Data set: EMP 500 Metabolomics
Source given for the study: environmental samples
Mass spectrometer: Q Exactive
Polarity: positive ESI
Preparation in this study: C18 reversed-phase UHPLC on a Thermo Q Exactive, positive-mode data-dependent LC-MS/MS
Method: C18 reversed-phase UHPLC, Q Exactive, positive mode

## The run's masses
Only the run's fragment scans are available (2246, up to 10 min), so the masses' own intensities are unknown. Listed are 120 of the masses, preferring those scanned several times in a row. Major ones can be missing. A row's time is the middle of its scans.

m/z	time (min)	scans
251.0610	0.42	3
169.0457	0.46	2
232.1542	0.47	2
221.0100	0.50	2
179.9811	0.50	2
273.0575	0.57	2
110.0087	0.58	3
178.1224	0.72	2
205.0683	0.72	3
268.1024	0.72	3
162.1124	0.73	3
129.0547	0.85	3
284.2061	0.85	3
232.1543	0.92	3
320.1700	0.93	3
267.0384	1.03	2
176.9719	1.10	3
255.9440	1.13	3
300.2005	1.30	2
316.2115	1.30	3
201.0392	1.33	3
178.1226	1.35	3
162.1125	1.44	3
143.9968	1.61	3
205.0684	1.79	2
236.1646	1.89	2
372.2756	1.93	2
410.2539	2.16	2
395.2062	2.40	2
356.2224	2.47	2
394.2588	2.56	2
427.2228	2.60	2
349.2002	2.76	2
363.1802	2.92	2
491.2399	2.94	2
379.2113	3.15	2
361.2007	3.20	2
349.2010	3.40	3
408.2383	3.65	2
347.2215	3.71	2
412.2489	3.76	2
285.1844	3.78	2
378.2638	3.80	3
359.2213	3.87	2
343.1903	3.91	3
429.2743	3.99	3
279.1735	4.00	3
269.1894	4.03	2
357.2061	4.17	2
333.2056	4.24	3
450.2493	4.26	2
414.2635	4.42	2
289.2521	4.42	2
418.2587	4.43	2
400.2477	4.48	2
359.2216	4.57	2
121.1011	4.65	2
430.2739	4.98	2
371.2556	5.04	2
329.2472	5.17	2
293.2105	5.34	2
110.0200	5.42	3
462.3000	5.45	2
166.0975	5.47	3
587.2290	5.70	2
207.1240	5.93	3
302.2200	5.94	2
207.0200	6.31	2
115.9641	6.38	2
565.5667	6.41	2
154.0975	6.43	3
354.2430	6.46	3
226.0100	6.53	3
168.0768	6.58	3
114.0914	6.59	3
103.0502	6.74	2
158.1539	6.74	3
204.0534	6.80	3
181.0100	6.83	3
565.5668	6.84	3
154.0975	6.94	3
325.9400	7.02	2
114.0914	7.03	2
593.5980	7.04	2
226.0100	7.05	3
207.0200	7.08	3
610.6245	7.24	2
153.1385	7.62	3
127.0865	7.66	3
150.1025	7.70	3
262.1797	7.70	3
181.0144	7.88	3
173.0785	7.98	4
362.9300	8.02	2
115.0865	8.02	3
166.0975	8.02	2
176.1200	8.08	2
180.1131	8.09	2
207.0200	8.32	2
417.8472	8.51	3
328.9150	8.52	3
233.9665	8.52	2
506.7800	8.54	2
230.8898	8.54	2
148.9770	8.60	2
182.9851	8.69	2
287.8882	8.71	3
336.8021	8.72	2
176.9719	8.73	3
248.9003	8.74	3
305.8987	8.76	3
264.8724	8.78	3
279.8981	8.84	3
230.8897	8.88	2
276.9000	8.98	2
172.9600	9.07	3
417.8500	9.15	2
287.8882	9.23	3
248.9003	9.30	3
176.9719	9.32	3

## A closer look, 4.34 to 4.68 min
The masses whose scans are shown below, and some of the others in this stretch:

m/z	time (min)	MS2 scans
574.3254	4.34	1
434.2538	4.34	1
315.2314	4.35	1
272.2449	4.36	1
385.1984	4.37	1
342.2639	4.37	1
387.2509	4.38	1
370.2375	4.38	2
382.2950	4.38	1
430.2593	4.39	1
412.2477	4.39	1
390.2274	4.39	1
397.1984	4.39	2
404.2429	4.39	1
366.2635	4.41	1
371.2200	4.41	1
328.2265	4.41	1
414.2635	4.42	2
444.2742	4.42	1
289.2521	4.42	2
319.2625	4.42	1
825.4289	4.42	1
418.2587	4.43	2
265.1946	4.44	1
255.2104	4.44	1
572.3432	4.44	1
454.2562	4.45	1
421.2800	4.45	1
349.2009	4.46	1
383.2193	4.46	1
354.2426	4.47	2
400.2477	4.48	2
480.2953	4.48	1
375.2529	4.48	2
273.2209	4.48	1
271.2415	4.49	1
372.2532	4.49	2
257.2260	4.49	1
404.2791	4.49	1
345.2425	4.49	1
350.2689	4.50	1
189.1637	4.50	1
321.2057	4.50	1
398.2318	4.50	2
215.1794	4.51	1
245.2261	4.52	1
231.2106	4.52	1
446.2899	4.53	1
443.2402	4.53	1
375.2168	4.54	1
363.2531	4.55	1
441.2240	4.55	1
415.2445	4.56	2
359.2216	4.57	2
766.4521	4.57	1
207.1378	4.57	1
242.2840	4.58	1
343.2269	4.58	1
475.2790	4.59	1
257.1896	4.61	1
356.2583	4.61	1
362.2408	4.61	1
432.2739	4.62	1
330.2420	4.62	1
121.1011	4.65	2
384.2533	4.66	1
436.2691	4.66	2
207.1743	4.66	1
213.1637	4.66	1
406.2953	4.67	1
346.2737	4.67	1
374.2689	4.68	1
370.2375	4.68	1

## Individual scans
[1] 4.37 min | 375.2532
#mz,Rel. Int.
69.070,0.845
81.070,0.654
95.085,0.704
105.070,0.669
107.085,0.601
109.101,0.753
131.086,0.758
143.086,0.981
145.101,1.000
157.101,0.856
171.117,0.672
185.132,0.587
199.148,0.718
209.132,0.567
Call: Level 3: related to the [M+H-2H2O]+ ion of cholic acid, CC(CCC(=O)O)C1CCC2C3C(O)CC4CC(O)CCC4(C)C3CC(O)C12C, with +O -CH2 (+1.9793 Da). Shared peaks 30, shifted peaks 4. That gives C23H35O4+. The scaffold is a hypothesis.
Peak assignments: 69.070 = C5H9+; 81.070 = C6H9+; 95.085 = C7H11+; 105.070 = C8H9+; 107.085 = C8H11+; 109.101 = C8H13+; 143.086 = C11H11+; 157.101 = C12H13+; 171.117 = C13H15+; 185.132 = C14H17+; 199.148 = C15H19+

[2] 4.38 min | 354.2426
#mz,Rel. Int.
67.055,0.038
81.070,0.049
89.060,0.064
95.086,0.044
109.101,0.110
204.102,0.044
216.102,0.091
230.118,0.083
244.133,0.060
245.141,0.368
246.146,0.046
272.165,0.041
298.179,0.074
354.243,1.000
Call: Ion formula probably C23H32NO2+.
Peak assignments: 67.055 = C5H7+; 81.070 = C6H9+; 95.086 = C7H11+; 109.101 = C8H13+; 204.102 = C12H14NO2+; 216.102 = C13H14NO2+; 230.118 = C14H16NO2+; 244.133 = C15H18NO2+; 245.141 = C15H19NO2+•; 272.165 = C17H22NO2+ (loss of C6H10); 298.179 = C19H24NO2+ (loss of C4H8); 354.243 = precursor

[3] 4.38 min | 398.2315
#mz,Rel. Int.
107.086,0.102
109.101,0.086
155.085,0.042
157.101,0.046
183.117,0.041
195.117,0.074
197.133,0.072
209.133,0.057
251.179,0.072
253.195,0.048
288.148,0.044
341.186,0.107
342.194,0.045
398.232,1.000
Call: Small ions: 157.101 C12H13+, 155.085 C12H11+, 109.101 C8H13+, 107.086 C8H11+.

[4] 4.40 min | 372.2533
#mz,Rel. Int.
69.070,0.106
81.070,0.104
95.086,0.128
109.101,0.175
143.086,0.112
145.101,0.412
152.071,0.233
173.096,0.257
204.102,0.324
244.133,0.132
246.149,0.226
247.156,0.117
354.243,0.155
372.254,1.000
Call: Ion formula probably C23H34NO3+.
Peak assignments: 69.070 = C5H9+; 81.070 = C6H9+; 95.086 = C7H11+; 109.101 = C8H13+; 143.086 = C11H11+; 152.071 = C8H10NO2+; 173.096 = C12H13O+; 204.102 = C12H14NO2+; 244.133 = C15H18NO2+; 246.149 = C15H20NO2+; 247.156 = C15H21NO2+•; 354.243 = C23H32NO2+ (loss of H2O); 372.254 = precursor
Structure candidates for C23H33NO3 [M+H]+, most likely first: 0.15 CC(=O)OC1CCC2(C)C(=CCC3C2CCC2(C)C(C(C)=NO)=CCC32)C1; 0.85 something else

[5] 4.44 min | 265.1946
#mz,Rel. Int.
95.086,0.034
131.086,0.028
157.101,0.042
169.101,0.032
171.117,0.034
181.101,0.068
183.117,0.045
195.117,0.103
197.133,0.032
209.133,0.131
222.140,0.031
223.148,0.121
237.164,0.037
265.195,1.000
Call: The ion is C20H25+.
Peak assignments: 95.086 = C7H11+; 157.101 = C12H13+; 169.101 = C13H13+ (loss of C7H12); 171.117 = C13H15+ (loss of C7H10); 181.101 = C14H13+ (loss of C6H12); 183.117 = C14H15+ (loss of C6H10); 195.117 = C15H15+ (loss of C5H10); 197.133 = C15H17+ (loss of C5H8); 209.133 = C16H17+ (loss of C4H8); 222.140 = C17H18+•; 223.148 = C17H19+ (loss of C3H6); 237.164 = C18H21+ (loss of C2H4); 265.195 = precursor

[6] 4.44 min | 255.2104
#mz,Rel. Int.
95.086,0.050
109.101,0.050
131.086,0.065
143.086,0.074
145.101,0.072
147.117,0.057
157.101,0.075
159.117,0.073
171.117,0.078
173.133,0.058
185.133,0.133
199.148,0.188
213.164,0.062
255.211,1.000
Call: The ion is C19H27+.
Peak assignments: 95.086 = C7H11+; 109.101 = C8H13+; 143.086 = C11H11+; 147.117 = C11H15+; 157.101 = C12H13+ (loss of C7H14); 159.117 = C12H15+ (loss of C7H12); 171.117 = C13H15+ (loss of C6H12); 173.133 = C13H17+ (loss of C6H10); 185.133 = C14H17+ (loss of C5H10); 199.148 = C15H19+ (loss of C4H8); 213.164 = C16H21+ (loss of C3H6); 255.211 = precursor

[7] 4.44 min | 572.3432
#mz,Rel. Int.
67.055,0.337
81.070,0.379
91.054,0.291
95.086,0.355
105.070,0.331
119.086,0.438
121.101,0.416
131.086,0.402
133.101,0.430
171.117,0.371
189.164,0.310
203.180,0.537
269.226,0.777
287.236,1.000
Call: Likely formula C29H46O10 ([M+NH4]+, ion C29H50NO10+).
Peak assignments: 67.055 = C5H7+; 81.070 = C6H9+; 91.054 = C7H7+; 95.086 = C7H11+; 105.070 = C8H9+; 119.086 = C9H11+; 121.101 = C9H13+; 133.101 = C10H13+; 171.117 = C13H15+; 189.164 = C14H21+; 203.180 = C15H23+; 269.226 = C20H29+; 287.236 = C20H31O+

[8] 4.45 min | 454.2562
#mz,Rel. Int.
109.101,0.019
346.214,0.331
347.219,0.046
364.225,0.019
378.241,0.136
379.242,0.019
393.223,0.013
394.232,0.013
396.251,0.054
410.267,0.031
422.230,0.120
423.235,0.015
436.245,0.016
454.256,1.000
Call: Ion formula probably C25H37NNaO5+.
Peak assignments: 109.101 = C8H13+; 346.214 = C22H29NNaO+; 364.225 = C22H31NNaO2+ (loss of C3H6O3); 378.241 = C23H33NNaO2+ (loss of C2H4O3); 396.251 = C23H35NNaO3+ (loss of C2H2O2); 410.267 = C24H37NNaO3+ (loss of CO2); 422.230 = C24H33NNaO4+ (loss of CH4O); 436.245 = C25H35NNaO4+ (loss of H2O); 454.256 = precursor

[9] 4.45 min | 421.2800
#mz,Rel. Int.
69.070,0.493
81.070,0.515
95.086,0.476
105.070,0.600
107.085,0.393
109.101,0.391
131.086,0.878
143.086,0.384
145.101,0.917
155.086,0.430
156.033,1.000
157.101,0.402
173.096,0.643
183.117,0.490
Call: Ion formula probably C25H38N2NaO2+. This ion alone may not settle the call.
Peak assignments: 69.070 = C5H9+; 81.070 = C6H9+; 95.086 = C7H11+; 105.070 = C8H9+; 107.085 = C8H11+; 109.101 = C8H13+; 143.086 = C11H11+; 155.086 = C12H11+; 157.101 = C12H13+; 173.096 = C12H13O+; 183.117 = C14H15+

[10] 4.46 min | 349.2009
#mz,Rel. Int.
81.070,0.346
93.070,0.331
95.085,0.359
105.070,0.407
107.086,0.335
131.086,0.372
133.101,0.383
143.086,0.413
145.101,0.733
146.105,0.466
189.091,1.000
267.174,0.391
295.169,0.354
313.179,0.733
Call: Likely formula C20H28O5 ([M+H]+, ion C20H29O5+).
Peak assignments: 81.070 = C6H9+; 93.070 = C7H9+; 95.085 = C7H11+; 105.070 = C8H9+; 107.086 = C8H11+; 133.101 = C10H13+; 143.086 = C11H11+; 189.091 = C12H13O2+; 267.174 = C19H23O+; 295.169 = C20H23O2+ (loss of 3 H2O); 313.179 = C20H25O3+ (loss of 2 H2O)

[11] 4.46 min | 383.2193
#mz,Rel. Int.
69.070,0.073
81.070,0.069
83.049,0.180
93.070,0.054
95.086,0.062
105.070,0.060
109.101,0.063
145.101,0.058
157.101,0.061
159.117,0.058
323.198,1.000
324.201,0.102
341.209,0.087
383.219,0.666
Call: The ion is C22H32NaO4+. Class: Prenol lipids.
Peak assignments: 69.070 = C5H9+; 81.070 = C6H9+; 83.049 = C5H7O+; 93.070 = C7H9+; 95.086 = C7H11+; 105.070 = C8H9+; 109.101 = C8H13+; 157.101 = C12H13+; 159.117 = C12H15+; 323.198 = C20H28NaO2+ (loss of C2H4O2); 341.209 = C20H30NaO3+ (loss of C2H2O); 383.219 = precursor

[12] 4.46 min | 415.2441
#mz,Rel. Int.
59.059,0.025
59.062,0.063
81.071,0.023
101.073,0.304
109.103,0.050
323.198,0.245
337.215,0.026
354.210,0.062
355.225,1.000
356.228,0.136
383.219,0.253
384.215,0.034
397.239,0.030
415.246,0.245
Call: Precursor loses CH4O to 383.219, C2H4O2 to 355.225.

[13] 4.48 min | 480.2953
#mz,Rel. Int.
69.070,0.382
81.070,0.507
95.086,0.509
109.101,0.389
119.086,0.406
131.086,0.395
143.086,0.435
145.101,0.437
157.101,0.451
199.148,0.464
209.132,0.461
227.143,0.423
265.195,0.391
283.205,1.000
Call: Likely formula C26H38O7 ([M+NH4]+, ion C26H42NO7+).
Peak assignments: 69.070 = C5H9+; 81.070 = C6H9+; 95.086 = C7H11+; 109.101 = C8H13+; 119.086 = C9H11+; 143.086 = C11H11+; 157.101 = C12H13+; 199.148 = C15H19+; 209.132 = C16H17+; 227.143 = C16H19O+; 283.205 = C20H27O+

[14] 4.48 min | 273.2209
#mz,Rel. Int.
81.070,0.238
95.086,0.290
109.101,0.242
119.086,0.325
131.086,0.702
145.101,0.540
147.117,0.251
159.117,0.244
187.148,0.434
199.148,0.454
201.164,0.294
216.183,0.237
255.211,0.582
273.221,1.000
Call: The ion is C19H29O+.
Peak assignments: 81.070 = C6H9+; 95.086 = C7H11+; 109.101 = C8H13+; 119.086 = C9H11+; 147.117 = C11H15+; 159.117 = C12H15+; 187.148 = C14H19+ (loss of C5H10O); 199.148 = C15H19+ (loss of C4H10O); 201.164 = C15H21+ (loss of C4H8O); 255.211 = C19H27+ (loss of H2O); 273.221 = precursor

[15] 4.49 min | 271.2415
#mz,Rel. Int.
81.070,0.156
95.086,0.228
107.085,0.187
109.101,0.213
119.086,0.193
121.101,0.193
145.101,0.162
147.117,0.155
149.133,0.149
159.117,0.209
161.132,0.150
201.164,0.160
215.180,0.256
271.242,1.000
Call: The ion is C20H31+.
Peak assignments: 81.070 = C6H9+; 95.086 = C7H11+; 107.085 = C8H11+; 109.101 = C8H13+; 119.086 = C9H11+; 121.101 = C9H13+; 147.117 = C11H15+; 149.133 = C11H17+; 159.117 = C12H15+; 161.132 = C12H17+; 201.164 = C15H21+ (loss of C5H10); 215.180 = C16H23+ (loss of C4H8); 271.242 = precursor

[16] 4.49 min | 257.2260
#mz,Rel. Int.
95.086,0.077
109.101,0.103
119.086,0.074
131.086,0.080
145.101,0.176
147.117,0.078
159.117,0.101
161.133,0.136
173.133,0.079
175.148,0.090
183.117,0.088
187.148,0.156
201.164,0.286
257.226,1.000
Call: The ion is C19H29+.
Peak assignments: 95.086 = C7H11+; 109.101 = C8H13+; 119.086 = C9H11+; 147.117 = C11H15+; 159.117 = C12H15+ (loss of C7H14); 161.133 = C12H17+ (loss of C7H12); 173.133 = C13H17+ (loss of C6H12); 175.148 = C13H19+ (loss of C6H10); 187.148 = C14H19+ (loss of C5H10); 201.164 = C15H21+ (loss of C4H8); 257.226 = precursor

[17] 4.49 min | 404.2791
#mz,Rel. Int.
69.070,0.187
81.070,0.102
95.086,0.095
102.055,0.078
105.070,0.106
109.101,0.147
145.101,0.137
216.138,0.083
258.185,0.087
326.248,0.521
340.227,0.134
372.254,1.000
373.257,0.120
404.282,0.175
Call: Likely formula C24H37NO4 ([M+H]+, ion C24H38NO4+).
Peak assignments: 69.070 = C5H9+; 81.070 = C6H9+; 95.086 = C7H11+; 102.055 = C4H8NO2+; 105.070 = C8H9+; 109.101 = C8H13+; 216.138 = C14H18NO+; 258.185 = C17H24NO+; 326.248 = C22H32NO+ (loss of C2H6O3); 340.227 = C22H30NO2+; 372.254 = C23H34NO3+ (loss of CH4O); 404.282 = precursor

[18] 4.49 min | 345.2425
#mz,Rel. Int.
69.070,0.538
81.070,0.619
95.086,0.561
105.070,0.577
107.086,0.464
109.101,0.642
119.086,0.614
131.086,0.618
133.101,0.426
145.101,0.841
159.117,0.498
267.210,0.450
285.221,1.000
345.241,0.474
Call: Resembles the [M+H]+ spectrum of Pregnenolone acetate (CC(=O)OC1CCC2(C)C(=CCC3C2CCC2(C)C(C(C)=O)CCC32)C1, m/z 359.2581); the precursor differs by -CH2. 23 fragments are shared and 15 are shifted. Formula C22H32O3, [M+H]+. Probably one CH2 fewer (demethylated form or lower homolog); the site is not known. The scaffold is a hypothesis.
Peak assignments: 69.070 = C5H9+; 81.070 = C6H9+; 95.086 = C7H11+; 105.070 = C8H9+; 107.086 = C8H11+; 109.101 = C8H13+; 119.086 = C9H11+; 133.101 = C10H13+; 159.117 = C12H15+; 267.210 = C20H27+ (loss of C2H6O3); 285.221 = C20H29O+ (loss of C2H4O2); 345.241 = precursor

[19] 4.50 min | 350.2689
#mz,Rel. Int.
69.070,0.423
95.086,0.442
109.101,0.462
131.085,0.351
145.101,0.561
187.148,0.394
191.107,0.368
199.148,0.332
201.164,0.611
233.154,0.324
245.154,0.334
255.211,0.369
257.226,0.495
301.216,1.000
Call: Likely formula C21H32O3 ([M+NH4]+, ion C21H36NO3+).
Peak assignments: 69.070 = C5H9+; 95.086 = C7H11+; 109.101 = C8H13+; 187.148 = C14H19+; 191.107 = C12H15O2+; 201.164 = C15H21+; 233.154 = C15H21O2+; 255.211 = C19H27+; 257.226 = C19H29+ (loss of C2H7NO3); 301.216 = C20H29O2+

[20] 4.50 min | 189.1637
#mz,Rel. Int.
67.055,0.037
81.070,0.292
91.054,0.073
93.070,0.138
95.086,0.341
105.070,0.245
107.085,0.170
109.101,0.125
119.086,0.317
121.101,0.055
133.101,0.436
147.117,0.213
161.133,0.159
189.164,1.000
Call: The ion is C14H21+.
Peak assignments: 67.055 = C5H7+; 81.070 = C6H9+; 91.054 = C7H7+ (loss of C7H14); 93.070 = C7H9+ (loss of C7H12); 95.086 = C7H11+ (loss of C7H10); 105.070 = C8H9+ (loss of C6H12); 107.085 = C8H11+ (loss of C6H10); 109.101 = C8H13+ (loss of C6H8); 119.086 = C9H11+ (loss of C5H10); 121.101 = C9H13+ (loss of C5H8); 133.101 = C10H13+ (loss of C4H8); 147.117 = C11H15+ (loss of C3H6); 161.133 = C12H17+ (loss of C2H4); 189.164 = precursor

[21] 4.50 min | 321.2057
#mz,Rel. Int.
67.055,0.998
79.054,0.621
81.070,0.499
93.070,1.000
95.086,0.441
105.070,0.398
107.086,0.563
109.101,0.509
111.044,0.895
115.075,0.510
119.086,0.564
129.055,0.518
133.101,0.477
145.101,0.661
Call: Likely formula C19H28O4 ([M+H]+, ion C19H29O4+).
Peak assignments: 67.055 = C5H7+; 79.054 = C6H7+; 81.070 = C6H9+; 93.070 = C7H9+; 95.086 = C7H11+; 105.070 = C8H9+; 107.086 = C8H11+; 109.101 = C8H13+; 111.044 = C6H7O2+; 115.075 = C6H11O2+; 119.086 = C9H11+; 129.055 = C6H9O3+; 133.101 = C10H13+

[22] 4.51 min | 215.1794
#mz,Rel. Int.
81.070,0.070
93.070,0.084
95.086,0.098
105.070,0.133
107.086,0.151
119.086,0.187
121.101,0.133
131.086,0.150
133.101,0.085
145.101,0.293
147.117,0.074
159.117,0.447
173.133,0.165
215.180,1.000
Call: The ion is C16H23+.
Peak assignments: 81.070 = C6H9+; 93.070 = C7H9+; 95.086 = C7H11+; 105.070 = C8H9+; 107.086 = C8H11+; 119.086 = C9H11+ (loss of C7H12); 121.101 = C9H13+ (loss of C7H10); 133.101 = C10H13+ (loss of C6H10); 147.117 = C11H15+ (loss of C5H8); 159.117 = C12H15+ (loss of C4H8); 173.133 = C13H17+ (loss of C3H6); 215.180 = precursor

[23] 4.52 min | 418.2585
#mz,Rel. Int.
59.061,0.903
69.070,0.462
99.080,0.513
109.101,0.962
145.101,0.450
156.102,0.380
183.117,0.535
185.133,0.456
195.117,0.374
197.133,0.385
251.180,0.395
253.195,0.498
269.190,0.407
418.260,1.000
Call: Ion formula probably C24H36NO5+.
Peak assignments: 69.070 = C5H9+; 99.080 = C6H11O+; 109.101 = C8H13+; 156.102 = C8H14NO2+; 183.117 = C14H15+; 185.133 = C14H17+; 195.117 = C15H15+; 197.133 = C15H17+; 251.180 = C19H23+; 253.195 = C19H25+; 269.190 = C19H25O+; 418.260 = precursor
Structure candidates for C24H32O5 [M+NH4]+, most likely first: 0.14 20,21-epoxy-resibufogenin, CC12CCC(O)CC1CCC1C2CCC2(C)C(C34C=CC(=O)OC3O4)CC3OC312; 0.86 something else

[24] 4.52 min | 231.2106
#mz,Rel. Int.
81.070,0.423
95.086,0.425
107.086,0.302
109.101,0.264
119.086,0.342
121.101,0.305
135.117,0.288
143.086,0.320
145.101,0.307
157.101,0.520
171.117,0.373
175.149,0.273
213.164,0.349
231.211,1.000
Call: The ion is C17H27+.
Peak assignments: 81.070 = C6H9+; 95.086 = C7H11+; 107.086 = C8H11+; 109.101 = C8H13+; 119.086 = C9H11+; 121.101 = C9H13+; 135.117 = C10H15+ (loss of C7H12); 175.149 = C13H19+ (loss of C4H8); 231.211 = precursor

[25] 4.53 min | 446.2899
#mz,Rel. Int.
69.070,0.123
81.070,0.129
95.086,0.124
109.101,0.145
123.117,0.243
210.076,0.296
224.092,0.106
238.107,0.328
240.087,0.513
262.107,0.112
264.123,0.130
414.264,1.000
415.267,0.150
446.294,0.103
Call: Ion formula probably C26H40NO5+.
Peak assignments: 69.070 = C5H9+; 81.070 = C6H9+; 95.086 = C7H11+; 109.101 = C8H13+; 123.117 = C9H15+; 210.076 = C10H12NO4+; 224.092 = C11H14NO4+; 238.107 = C12H16NO4+; 240.087 = C11H14NO5+; 262.107 = C14H16NO4+; 264.123 = C14H18NO4+; 414.264 = C25H36NO4+ (loss of CH4O); 446.294 = precursor

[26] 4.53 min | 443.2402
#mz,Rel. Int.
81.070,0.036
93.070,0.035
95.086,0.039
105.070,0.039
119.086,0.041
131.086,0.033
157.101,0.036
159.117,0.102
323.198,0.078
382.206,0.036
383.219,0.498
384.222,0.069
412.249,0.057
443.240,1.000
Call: Likely formula C24H36O6 ([M+Na]+, ion C24H36NaO6+). Class: Prenol lipids.
Peak assignments: 81.070 = C6H9+; 93.070 = C7H9+; 95.086 = C7H11+; 105.070 = C8H9+; 119.086 = C9H11+; 157.101 = C12H13+; 159.117 = C12H15+; 323.198 = C20H28NaO2+; 383.219 = C22H32NaO4+ (loss of C2H4O2); 443.240 = precursor

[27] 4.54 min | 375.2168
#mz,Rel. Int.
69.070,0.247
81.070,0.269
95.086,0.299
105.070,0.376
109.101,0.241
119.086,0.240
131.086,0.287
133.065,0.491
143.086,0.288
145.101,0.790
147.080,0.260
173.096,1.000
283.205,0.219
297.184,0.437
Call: Likely formula C22H30O5 ([M+H]+, ion C22H31O5+).
Peak assignments: 69.070 = C5H9+; 81.070 = C6H9+; 95.086 = C7H11+; 105.070 = C8H9+; 109.101 = C8H13+; 119.086 = C9H11+; 133.065 = C9H9O+; 143.086 = C11H11+; 147.080 = C10H11O+; 173.096 = C12H13O+; 283.205 = C20H27O+ (loss of C2H4O4); 297.184 = C20H25O2+ (loss of C2H6O3)
Structure candidates for C22H30O5 [M+H]+, most likely first: 0.25 CC(=O)OC1OC(=O)C(CCC=C(C)C)C2CCC(C)=CCC=C(C=O)C12; 0.75 something else

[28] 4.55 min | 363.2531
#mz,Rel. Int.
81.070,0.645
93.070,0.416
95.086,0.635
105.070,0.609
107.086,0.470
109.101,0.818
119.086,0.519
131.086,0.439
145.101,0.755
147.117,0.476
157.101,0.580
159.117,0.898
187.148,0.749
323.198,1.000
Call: The ion is C22H35O4+.
Peak assignments: 81.070 = C6H9+; 93.070 = C7H9+; 95.086 = C7H11+; 105.070 = C8H9+; 107.086 = C8H11+; 109.101 = C8H13+; 119.086 = C9H11+; 147.117 = C11H15+; 157.101 = C12H13+; 159.117 = C12H15+; 187.148 = C14H19+

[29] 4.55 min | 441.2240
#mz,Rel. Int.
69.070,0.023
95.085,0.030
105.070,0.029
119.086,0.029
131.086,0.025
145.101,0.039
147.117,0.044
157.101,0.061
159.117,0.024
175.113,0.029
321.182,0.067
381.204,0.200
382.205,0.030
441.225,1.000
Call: Likely formula C24H34O6 ([M+Na]+, ion C24H34NaO6+). Class: Prenol lipids.
Peak assignments: 69.070 = C5H9+; 95.085 = C7H11+; 105.070 = C8H9+; 119.086 = C9H11+; 147.117 = C11H15+; 157.101 = C12H13+; 159.117 = C12H15+; 175.113 = C12H15O+; 321.182 = C20H26NaO2+; 381.204 = C22H30NaO4+ (loss of C2H4O2); 441.225 = precursor

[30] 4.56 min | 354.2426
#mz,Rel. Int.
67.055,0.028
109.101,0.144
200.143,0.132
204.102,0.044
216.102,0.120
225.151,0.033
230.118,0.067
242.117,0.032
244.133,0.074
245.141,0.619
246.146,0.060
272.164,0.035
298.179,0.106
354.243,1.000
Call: Ion formula probably C23H32NO2+.
Peak assignments: 67.055 = C5H7+; 109.101 = C8H13+; 200.143 = C14H18N+; 204.102 = C12H14NO2+; 216.102 = C13H14NO2+; 230.118 = C14H16NO2+; 242.117 = C15H16NO2+; 244.133 = C15H18NO2+; 245.141 = C15H19NO2+•; 272.164 = C17H22NO2+ (loss of C6H10); 298.179 = C19H24NO2+ (loss of C4H8); 354.243 = precursor

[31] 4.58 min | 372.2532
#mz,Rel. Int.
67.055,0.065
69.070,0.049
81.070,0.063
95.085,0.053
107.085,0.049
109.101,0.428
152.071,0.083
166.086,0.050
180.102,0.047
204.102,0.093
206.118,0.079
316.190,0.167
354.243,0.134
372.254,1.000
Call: Likely formula C23H33NO3 ([M+H]+, ion C23H34NO3+).
Peak assignments: 67.055 = C5H7+; 69.070 = C5H9+; 81.070 = C6H9+; 95.085 = C7H11+; 107.085 = C8H11+; 109.101 = C8H13+; 152.071 = C8H10NO2+; 166.086 = C9H12NO2+; 180.102 = C10H14NO2+; 204.102 = C12H14NO2+; 206.118 = C12H16NO2+; 316.190 = C19H26NO3+ (loss of C4H8); 354.243 = C23H32NO2+ (loss of H2O); 372.254 = precursor

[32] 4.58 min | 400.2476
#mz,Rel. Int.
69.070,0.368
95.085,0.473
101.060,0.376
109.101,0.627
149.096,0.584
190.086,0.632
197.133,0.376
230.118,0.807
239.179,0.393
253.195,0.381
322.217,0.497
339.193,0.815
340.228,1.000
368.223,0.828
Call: Precursor loses CH4O to 368.223, C2H4O2 to 340.228. Small ions: 149.096 C10H13O+, 109.101 C8H13+, 101.060 C5H9O2+, 95.085 C7H11+, 69.070 C5H9+.

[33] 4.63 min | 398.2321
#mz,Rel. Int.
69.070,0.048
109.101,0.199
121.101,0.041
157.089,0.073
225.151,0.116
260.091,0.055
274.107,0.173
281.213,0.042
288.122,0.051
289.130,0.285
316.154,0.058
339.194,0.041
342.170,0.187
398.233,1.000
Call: Ion C24H32NO4+; neutral C24H31NO4, RDBE 10; structure open.
Peak assignments: 69.070 = C5H9+; 109.101 = C8H13+; 121.101 = C9H13+; 157.089 = C11H11N+•; 225.151 = C16H19N+•; 260.091 = C14H14NO4+; 274.107 = C15H16NO4+; 281.213 = C20H27N+•; 288.122 = C16H18NO4+; 289.130 = C16H19NO4+•; 316.154 = C18H22NO4+ (loss of C6H10); 342.170 = C20H24NO4+ (loss of C4H8); 398.233 = precursor

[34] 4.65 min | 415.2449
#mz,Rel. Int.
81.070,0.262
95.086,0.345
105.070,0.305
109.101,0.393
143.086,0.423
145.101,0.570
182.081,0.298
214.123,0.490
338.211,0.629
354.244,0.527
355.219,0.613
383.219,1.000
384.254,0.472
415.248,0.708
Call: Precursor loses CH4O to 383.219. Small ions: 143.086 C11H11+, 109.101 C8H13+, 105.070 C8H9+, 95.086 C7H11+, 81.070 C6H9+.

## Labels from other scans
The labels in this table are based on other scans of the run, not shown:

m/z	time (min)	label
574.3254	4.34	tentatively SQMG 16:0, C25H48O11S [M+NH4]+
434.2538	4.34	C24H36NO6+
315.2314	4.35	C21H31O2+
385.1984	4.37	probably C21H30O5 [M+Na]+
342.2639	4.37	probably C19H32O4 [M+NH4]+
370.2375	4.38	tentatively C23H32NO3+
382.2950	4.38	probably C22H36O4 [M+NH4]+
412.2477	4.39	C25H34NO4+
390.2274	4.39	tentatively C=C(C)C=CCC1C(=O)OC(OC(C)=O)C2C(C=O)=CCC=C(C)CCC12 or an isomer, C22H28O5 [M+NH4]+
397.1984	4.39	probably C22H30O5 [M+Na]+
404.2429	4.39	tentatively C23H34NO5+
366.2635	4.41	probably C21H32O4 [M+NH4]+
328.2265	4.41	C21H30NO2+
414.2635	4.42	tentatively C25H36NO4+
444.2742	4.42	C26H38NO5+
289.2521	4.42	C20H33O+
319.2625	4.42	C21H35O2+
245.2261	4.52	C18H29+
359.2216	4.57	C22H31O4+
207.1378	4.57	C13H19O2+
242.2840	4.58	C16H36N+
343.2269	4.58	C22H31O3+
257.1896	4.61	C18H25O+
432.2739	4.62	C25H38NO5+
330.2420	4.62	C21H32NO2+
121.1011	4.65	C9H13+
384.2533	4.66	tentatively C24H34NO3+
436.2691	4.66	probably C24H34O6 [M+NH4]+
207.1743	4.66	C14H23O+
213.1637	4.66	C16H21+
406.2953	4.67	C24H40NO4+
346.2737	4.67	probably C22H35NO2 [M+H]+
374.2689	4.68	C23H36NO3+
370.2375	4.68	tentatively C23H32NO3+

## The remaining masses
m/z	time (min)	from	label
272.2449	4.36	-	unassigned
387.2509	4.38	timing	probably [M+Na]+ of the molecule that gives 382.2950 (C22H36O4)
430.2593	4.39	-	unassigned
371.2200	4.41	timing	probably [M+Na]+ of the molecule that gives 366.2635 (C21H32O4)
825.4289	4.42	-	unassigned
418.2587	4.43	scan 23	tentatively C24H36NO5+
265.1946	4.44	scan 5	C20H25+
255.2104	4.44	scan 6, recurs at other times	C19H27+ (perhaps background, or a peak's tail)
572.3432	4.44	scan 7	probably C29H46O10 [M+NH4]+
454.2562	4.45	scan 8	tentatively C25H37NNaO5+
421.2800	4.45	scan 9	tentatively C25H38N2NaO2+
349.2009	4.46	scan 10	probably C20H28O5 [M+H]+
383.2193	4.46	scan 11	C22H32NaO4+
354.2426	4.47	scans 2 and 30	tentatively C23H32NO2+
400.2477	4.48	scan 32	unassigned
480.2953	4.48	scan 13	probably C26H38O7 [M+NH4]+
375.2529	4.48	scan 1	C23H35O4+
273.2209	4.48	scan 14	C19H29O+
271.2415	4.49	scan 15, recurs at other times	C20H31+ (perhaps background, or a peak's tail)
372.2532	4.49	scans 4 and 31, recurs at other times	probably C23H33NO3 [M+H]+ (perhaps background, or a peak's tail)
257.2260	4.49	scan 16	C19H29+
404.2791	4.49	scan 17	probably C24H37NO4 [M+H]+
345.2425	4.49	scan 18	probably C22H32O3 [M+H]+
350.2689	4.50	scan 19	probably C21H32O3 [M+NH4]+
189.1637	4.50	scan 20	C14H21+
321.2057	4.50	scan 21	probably C19H28O4 [M+H]+
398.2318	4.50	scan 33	C24H32NO4+
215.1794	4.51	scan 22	C16H23+
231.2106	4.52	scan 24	C17H27+
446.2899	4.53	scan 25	tentatively C26H40NO5+
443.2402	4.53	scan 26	probably C24H36O6 [M+Na]+
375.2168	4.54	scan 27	probably C22H30O5 [M+H]+
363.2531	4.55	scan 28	C22H35O4+
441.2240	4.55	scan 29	probably C24H34O6 [M+Na]+
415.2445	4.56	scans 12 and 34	unassigned
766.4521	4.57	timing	probably [2M+NH4]+ of the molecule that gives 375.2168 (C22H30O5)
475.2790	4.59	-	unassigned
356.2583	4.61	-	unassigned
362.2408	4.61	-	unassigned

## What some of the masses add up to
- At 4.38 min, 2 masses probably come from one molecule, C22H36O4: 382.2950 [M+NH4]+ and 387.2509 [M+Na]+.
- At 4.41 min, 2 masses probably come from one molecule, C21H32O4: 366.2635 [M+NH4]+ and 371.2200 [M+Na]+.
- At 4.54 min, 2 masses probably come from one molecule, C22H30O5: 375.2168 [M+H]+ and 766.4521 [2M+NH4]+.